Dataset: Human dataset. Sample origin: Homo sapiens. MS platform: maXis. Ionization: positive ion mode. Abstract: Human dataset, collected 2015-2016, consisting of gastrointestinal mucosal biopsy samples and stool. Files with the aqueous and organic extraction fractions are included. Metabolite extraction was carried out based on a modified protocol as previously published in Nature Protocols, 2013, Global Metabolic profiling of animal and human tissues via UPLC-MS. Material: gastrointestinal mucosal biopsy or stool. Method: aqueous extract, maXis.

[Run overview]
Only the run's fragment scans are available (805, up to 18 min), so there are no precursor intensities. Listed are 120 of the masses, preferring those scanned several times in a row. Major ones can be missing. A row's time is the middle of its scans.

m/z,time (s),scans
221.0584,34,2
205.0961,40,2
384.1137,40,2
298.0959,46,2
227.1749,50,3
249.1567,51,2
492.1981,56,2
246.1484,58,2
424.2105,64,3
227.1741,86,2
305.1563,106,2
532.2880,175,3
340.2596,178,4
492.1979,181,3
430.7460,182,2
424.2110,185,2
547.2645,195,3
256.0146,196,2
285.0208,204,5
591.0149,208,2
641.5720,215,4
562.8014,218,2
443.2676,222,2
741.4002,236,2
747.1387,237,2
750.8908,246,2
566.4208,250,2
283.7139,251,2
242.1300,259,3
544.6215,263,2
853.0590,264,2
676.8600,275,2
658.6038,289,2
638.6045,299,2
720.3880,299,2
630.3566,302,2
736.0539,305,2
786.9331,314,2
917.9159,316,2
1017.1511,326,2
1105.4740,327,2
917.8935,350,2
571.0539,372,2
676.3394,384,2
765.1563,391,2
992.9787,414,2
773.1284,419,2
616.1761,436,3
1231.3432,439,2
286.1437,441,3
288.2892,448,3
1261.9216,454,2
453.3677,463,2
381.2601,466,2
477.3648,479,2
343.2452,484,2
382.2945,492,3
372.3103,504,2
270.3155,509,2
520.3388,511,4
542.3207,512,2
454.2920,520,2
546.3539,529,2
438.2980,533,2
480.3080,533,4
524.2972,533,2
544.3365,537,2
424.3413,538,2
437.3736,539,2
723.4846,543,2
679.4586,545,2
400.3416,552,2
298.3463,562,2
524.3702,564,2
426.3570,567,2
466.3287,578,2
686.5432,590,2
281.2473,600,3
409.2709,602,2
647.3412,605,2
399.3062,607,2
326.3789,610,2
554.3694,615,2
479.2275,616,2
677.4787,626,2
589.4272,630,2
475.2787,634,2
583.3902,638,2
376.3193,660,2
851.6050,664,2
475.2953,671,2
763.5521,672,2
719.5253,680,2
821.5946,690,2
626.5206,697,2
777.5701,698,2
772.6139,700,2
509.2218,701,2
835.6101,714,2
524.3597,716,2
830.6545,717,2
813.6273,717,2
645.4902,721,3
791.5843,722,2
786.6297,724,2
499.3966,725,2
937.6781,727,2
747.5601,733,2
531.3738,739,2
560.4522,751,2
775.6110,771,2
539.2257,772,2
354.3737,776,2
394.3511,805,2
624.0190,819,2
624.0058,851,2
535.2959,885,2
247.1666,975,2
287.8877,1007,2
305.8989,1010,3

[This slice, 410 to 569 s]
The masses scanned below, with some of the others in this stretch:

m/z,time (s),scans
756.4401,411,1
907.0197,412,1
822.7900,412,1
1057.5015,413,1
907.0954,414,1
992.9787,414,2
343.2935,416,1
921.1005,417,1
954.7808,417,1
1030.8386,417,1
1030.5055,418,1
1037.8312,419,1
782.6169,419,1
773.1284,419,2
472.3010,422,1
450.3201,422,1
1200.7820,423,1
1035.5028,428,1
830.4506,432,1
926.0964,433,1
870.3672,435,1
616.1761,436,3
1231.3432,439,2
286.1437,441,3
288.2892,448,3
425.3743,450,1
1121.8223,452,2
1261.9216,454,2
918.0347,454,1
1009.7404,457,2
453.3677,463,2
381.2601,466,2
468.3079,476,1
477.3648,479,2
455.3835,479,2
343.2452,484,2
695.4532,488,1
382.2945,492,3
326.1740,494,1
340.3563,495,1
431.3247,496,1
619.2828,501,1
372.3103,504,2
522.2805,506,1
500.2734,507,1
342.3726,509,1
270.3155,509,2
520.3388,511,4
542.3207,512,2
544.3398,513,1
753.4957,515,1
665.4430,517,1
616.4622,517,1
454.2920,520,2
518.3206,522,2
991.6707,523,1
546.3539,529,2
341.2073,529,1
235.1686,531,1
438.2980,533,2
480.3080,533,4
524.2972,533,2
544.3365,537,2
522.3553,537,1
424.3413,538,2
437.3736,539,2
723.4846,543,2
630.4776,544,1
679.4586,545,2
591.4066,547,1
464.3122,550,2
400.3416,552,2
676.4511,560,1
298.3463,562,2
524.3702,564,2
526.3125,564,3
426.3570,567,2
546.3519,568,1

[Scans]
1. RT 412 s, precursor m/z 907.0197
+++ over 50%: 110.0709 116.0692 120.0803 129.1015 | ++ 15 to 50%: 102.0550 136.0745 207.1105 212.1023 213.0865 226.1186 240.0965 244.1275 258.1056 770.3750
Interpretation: By mass alone: 120.0803 C8H10N+, 116.0692 C5H10NO2+, 102.0550 C4H8NO2+. Often a marker: 120.0803 (phenylalanine immonium); isomers are possible. No confident formula. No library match.

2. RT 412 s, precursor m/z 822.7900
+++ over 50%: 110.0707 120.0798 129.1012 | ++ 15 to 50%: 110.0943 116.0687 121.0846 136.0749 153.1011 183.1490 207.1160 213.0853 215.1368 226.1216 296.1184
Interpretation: By mass alone: 116.0687 C5H10NO2+. No confident formula. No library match.

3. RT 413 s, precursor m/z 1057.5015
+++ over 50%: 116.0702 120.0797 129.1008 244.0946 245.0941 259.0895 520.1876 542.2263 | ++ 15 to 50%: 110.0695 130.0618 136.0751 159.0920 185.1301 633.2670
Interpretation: By mass alone: 116.0702 C5H10NO2+. No confident formula. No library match.

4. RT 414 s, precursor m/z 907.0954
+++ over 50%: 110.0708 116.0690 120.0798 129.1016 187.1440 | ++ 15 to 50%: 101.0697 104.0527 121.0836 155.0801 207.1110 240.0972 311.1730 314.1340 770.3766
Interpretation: By mass alone: 116.0690 C5H10NO2+, 101.0697 C4H9N2O+. No confident formula. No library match.

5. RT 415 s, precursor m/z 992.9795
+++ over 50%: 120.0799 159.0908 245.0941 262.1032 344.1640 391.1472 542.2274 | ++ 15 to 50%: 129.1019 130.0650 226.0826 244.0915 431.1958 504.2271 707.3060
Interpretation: By mass alone: 130.0650 C9H8N+. Often a marker: 130.0650 (indole methylene); isomers are possible. No confident formula. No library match.

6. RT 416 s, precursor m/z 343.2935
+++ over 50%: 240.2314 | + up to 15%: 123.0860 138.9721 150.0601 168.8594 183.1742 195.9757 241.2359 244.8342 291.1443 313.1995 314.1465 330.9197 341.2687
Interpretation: Ion formula probably C19H39N2O3+. Some main peaks are unassigned, so the spectrum may be mixed.

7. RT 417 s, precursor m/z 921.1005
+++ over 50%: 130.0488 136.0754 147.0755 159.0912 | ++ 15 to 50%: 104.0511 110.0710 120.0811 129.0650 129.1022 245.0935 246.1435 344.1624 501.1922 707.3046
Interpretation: By mass alone: 120.0811 C8H10N+. Often a marker: 120.0811 (phenylalanine immonium); isomers are possible. No confident formula. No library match.

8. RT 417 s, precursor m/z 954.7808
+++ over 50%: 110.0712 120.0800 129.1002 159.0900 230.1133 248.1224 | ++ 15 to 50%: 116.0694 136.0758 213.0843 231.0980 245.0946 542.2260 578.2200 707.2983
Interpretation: By mass alone: 120.0800 C8H10N+, 116.0694 C5H10NO2+. Often a marker: 120.0800 (phenylalanine immonium); isomers are possible. No confident formula. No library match.

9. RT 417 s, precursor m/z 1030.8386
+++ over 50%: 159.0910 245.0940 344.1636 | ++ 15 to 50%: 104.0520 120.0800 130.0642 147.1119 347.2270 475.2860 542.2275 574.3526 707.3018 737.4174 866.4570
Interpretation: By mass alone: 130.0642 C9H8N+, 120.0800 C8H10N+. Often a marker: 130.0642 (indole methylene), 120.0800 (phenylalanine immonium); isomers are possible. No confident formula. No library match.

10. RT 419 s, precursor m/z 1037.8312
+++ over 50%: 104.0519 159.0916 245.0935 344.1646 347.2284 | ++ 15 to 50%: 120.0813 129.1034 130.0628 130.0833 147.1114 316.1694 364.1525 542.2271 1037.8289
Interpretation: By mass alone: 147.1114 C6H15N2O2+, 120.0813 C8H10N+. Often a marker: 120.0813 (phenylalanine immonium); isomers are possible. No confident formula. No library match.

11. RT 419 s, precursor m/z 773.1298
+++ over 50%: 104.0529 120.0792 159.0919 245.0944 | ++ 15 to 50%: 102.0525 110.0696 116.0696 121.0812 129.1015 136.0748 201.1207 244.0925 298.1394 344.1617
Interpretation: By mass alone: 116.0696 C5H10NO2+. No confident formula. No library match.

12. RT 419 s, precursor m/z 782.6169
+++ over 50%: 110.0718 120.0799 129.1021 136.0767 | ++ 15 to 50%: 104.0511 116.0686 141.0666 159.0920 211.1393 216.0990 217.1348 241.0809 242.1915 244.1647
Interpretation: By mass alone: 120.0799 C8H10N+. Often a marker: 120.0799 (phenylalanine immonium); isomers are possible. No confident formula. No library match.

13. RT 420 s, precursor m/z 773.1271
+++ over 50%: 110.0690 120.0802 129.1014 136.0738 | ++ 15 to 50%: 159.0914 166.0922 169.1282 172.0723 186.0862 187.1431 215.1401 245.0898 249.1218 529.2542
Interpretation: By mass alone: 120.0802 C8H10N+. Often a marker: 120.0802 (phenylalanine immonium); isomers are possible. No confident formula. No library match.

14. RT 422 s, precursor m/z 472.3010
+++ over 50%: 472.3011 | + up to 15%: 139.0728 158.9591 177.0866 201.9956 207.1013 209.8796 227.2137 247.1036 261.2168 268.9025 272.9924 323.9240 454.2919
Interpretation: Precursor loses H2O to 454.2919. Tentatively glycodeoxycholic acid, CC(CCC(=O)NCC(=O)O)C1CCC2C3CCC4CC(O)CCC4(C)C3CC(O)C12C or a related isomer (C26H43NO5, [M+Na]+).

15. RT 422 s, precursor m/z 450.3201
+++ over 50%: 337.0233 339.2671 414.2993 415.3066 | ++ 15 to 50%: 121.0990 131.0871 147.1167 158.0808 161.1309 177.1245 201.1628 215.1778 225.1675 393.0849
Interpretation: Comes out with scan 14, and the two masses fit one molecule, C26H43NO5, as [M+Na]+ there and [M+H]+ here. Without that clue: Glycoursodeoxycholic acid, CC(CCC(=O)NCC(=O)O)C1CCC2C3C(O)CC4CC(O)CCC4(C)C3CCC12C or a close isomer (C26H43NO5, [M+H]+). Confidence 0.97. Likely class: Steroids and steroid derivatives.
Structure candidates for C26H43NO5 [M+H]+, most likely first:
  Glycoursodeoxycholic acid, CC(CCC(=O)NCC(=O)O)C1CCC2C3C(O)CC4CC(O)CCC4(C)C3CCC12C, p=0.48
  glycodeoxycholic acid, CC(CCC(=O)NCC(=O)O)C1CCC2C3CCC4CC(O)CCC4(C)C3CC(O)C12C, p=0.06
  Glycohyodeoxycholic acid, CC(CCC(=O)NCC(=O)O)C1CCC2C3CC(O)C4CC(O)CCC4(C)C3CCC12C, p=0.03
  something else, p=0.43

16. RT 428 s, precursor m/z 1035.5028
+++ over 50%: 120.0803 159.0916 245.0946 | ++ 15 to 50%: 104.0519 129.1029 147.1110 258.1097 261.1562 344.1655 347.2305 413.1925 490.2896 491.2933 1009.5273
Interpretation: By mass alone: 147.1110 C6H15N2O2+, 129.1029 C6H13N2O+, 120.0803 C8H10N+. Often a marker: 120.0803 (phenylalanine immonium); isomers are possible. No confident formula. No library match.

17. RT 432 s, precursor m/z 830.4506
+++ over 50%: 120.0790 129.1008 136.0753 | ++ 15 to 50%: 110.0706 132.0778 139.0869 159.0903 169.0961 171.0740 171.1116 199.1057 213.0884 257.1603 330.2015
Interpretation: By mass alone: 139.0869 C7H11N2O+. No confident formula. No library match.

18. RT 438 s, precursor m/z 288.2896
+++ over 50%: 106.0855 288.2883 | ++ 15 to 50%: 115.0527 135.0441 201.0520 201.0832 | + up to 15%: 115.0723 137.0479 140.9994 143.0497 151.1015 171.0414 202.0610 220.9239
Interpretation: Ion formula probably C17H38NO2+.

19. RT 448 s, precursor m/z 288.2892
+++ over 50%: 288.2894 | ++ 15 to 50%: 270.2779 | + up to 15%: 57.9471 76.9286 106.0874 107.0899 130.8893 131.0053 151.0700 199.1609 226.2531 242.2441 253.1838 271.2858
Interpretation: Precursor loses H2O to 270.2779. Ion formula probably C17H38NO2+.

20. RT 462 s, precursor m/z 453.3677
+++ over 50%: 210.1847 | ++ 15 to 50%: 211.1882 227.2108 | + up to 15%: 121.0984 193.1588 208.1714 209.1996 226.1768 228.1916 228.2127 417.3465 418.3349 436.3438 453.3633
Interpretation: Ion formula probably C26H49N2O4+. A better scan would help confirm this. Confidence 0.83.

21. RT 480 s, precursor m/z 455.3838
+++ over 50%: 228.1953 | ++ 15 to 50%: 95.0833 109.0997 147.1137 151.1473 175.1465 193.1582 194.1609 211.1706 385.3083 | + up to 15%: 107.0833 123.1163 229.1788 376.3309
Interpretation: Possibly a dimer of the ion at 228.1953. By mass alone: 151.1473 C11H19+, 123.1163 C9H15+. No confident formula. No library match.

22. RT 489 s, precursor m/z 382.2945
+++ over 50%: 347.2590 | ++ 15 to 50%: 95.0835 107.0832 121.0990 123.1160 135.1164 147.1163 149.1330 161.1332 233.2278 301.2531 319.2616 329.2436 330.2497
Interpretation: Ion formula probably C22H40NO4+.

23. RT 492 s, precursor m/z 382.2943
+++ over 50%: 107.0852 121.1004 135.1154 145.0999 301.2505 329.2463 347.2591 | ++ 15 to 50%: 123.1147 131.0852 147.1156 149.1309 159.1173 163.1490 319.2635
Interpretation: Composition C22H40NO4+; not identified further. Confidence 0.96.

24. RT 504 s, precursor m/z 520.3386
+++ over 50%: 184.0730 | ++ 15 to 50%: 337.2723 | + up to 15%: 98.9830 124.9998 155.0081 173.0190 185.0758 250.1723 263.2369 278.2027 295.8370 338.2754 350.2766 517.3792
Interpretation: Ion C26H51NO7P+, likely [M+H]+ of C26H50NO7P; structure open. Confidence 0.99. Likely class: Glycerophospholipids.

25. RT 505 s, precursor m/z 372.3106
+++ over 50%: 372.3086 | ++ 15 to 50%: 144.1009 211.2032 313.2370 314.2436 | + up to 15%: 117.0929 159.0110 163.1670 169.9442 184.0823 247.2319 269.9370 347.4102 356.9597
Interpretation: Precursor loses C3H9N to 313.2370. Ion formula probably C21H42NO4+.

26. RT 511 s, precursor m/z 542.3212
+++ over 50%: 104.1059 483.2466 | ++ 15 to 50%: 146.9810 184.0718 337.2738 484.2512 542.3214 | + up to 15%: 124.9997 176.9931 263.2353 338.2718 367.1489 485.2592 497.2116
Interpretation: Comes out with scan 24, and the two masses fit one molecule, C26H50NO7P, as [M+H]+ there and [M+Na]+ here. The ion is then C26H50NNaO7P+.

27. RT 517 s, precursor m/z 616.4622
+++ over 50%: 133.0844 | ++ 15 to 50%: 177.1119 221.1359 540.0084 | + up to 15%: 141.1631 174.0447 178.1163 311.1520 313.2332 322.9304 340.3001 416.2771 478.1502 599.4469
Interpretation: Tentatively CCCCCCCCCCOCCOCCOCCOCCOCCOCCOCCOCCOCCOCCO or a related isomer (C30H62O11, [M+NH4]+).

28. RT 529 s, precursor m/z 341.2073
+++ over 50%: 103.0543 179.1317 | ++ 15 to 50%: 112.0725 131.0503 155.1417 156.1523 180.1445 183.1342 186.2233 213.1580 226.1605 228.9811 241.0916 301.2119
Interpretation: By mass alone: 103.0543 C8H7+. No confident formula. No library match.

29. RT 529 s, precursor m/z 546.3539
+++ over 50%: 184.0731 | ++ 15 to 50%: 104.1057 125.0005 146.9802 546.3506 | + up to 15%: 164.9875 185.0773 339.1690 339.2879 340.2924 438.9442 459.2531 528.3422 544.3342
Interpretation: Precursor loses H2O to 528.3422. Probably LPC 20:3, C28H52NO7P, as [M+H]+. Confidence 0.78.

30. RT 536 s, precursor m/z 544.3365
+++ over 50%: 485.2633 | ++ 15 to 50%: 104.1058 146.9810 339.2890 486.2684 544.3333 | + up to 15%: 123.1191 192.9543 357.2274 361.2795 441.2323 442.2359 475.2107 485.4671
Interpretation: Precursor loses C3H9N to 485.2633. Ion C26H52NNaO7P+, likely [M+Na]+ of C26H52NO7P; structure open. Confidence 0.94. Likely class: Glycerophospholipids.

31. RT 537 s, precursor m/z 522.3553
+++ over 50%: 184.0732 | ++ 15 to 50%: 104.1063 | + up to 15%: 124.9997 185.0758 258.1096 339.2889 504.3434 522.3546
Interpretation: Comes out with scan 30, and the two masses fit one molecule, C26H52NO7P, as [M+Na]+ there and [M+H]+ here. Fragments are those of a lysophosphatidylcholine. Mass fits LPC 18:1, C26H52NO7P, as [M+H]+.

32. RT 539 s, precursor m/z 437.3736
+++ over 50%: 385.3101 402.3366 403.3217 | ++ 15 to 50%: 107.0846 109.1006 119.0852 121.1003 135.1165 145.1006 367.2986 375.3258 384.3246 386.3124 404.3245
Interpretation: Precursor loses H2O + NH3 to 402.3366. By mass alone: 145.1006 C11H13+, 135.1165 C10H15+, 121.1003 C9H13+, 119.0852 C9H11+, 109.1006 C8H13+. Candidate ion formulas, none certain: C26H49N2O3+, score 0.78. Top candidate: [M+H]+ of C26H48N2O3. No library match.

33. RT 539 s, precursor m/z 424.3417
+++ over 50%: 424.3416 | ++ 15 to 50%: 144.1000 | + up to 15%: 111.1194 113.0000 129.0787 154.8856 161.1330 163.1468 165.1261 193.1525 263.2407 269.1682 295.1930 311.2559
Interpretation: Ion formula probably C25H46NO4+. Confidence 0.65.

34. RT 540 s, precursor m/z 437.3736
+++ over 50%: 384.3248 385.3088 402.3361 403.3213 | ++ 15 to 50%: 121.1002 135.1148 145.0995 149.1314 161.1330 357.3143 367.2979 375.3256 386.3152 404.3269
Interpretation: Precursor loses H2O + NH3 to 402.3361. Candidate ion formulas, none certain: C26H49N2O3+, score 0.61. Top candidate: [M+H]+ of C26H48N2O3. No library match.

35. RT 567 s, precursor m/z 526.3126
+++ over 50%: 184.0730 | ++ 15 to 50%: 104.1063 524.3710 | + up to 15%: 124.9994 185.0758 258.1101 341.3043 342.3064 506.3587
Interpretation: Probably LPS 18:0, C24H48NO9P, as [M+H]+. Confidence 0.78.

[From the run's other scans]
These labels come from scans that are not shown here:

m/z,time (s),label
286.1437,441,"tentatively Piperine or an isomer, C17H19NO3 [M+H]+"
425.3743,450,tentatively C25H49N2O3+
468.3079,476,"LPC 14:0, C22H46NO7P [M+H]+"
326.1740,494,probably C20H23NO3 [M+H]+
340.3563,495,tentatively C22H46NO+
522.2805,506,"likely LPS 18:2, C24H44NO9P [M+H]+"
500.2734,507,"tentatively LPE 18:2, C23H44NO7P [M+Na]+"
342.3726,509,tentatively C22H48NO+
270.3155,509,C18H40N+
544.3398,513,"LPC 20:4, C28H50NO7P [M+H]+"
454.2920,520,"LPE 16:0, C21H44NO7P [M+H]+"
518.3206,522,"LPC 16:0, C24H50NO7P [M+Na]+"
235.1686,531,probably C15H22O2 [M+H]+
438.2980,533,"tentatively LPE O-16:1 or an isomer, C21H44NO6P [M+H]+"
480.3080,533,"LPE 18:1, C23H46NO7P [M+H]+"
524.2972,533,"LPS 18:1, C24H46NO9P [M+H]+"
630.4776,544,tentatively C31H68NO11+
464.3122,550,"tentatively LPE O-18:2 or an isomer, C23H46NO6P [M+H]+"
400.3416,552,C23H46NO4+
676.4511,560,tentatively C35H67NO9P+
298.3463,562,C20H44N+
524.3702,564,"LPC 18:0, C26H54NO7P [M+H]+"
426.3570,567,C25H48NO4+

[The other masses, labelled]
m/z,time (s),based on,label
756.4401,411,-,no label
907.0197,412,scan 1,no label
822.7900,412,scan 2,no label
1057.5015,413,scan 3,no label
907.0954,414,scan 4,no label
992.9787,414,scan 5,no label
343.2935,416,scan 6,tentatively C19H39N2O3+ (the spectrum may be mixed)
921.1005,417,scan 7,no label
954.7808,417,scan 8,no label
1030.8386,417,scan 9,no label
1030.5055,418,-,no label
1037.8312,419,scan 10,no label
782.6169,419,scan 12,no label
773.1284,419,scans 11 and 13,no label
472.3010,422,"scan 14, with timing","tentatively glycodeoxycholic acid or an isomer, C26H43NO5 [M+Na]+, though it may just be [M+Na]+ of the molecule that gives 450.3201 (Glycoursodeoxycholic acid or an isomer)"
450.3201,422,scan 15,"Glycoursodeoxycholic acid or an isomer, C26H43NO5 [M+H]+"
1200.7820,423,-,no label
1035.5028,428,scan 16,no label
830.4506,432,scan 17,no label
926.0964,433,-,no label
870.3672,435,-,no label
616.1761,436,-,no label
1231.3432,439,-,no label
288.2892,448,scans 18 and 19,tentatively C17H38NO2+
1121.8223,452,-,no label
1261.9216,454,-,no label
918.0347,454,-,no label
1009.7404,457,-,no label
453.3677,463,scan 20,tentatively C26H49N2O4+
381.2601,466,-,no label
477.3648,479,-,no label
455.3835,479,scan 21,no label
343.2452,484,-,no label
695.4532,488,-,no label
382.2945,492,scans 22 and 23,tentatively C22H40NO4+
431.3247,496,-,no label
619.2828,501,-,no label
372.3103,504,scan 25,tentatively C21H42NO4+
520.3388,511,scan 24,probably C26H50NO7P [M+H]+
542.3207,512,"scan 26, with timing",probably [M+Na]+ of the molecule that gives 520.3388 (C26H50NO7P)
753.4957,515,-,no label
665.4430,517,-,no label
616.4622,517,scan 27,"tentatively CCCCCCCCCCOCCOCCOCCOCCOCCOCCOCCOCCOCCOCCO or an isomer, C30H62O11 [M+NH4]+, usually a lab contaminant"
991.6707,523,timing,probably [2M+H]+ of the molecule that gives 518.3206 (LPC 16:0)
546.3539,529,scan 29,"likely LPC 20:3, C28H52NO7P [M+H]+"
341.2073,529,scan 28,no label
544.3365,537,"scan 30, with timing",probably [M+Na]+ of the molecule that gives 522.3553 (LPC 18:1)
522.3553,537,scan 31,"LPC 18:1, C26H52NO7P [M+H]+"
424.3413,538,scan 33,tentatively C25H46NO4+
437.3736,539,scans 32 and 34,no label
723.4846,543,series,"likely an ethoxylated polymer, one of a series with steps of C2H4O"
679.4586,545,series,"likely an ethoxylated polymer, one of a series with steps of C2H4O"
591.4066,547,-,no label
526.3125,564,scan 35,"likely LPS 18:0, C24H48NO9P [M+H]+"
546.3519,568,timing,probably [M+Na]+ of the molecule that gives 524.3702 (LPC 18:0)

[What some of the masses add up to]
- At 511 s, 2 masses probably come from one molecule, C26H50NO7P: 520.3388 [M+H]+ and 542.3207 [M+Na]+.
- At 522 s, 2 masses probably come from one molecule, LPC 16:0 (C24H50NO7P): 518.3206 [M+Na]+ and 991.6707 [2M+H]+.
- At 537 s, 2 masses probably come from one molecule, LPC 18:1 (C26H52NO7P): 522.3553 [M+H]+ and 544.3365 [M+Na]+.
- At 564 s, 2 masses probably come from one molecule, LPC 18:0 (C26H54NO7P): 524.3702 [M+H]+ and 546.3519 [M+Na]+.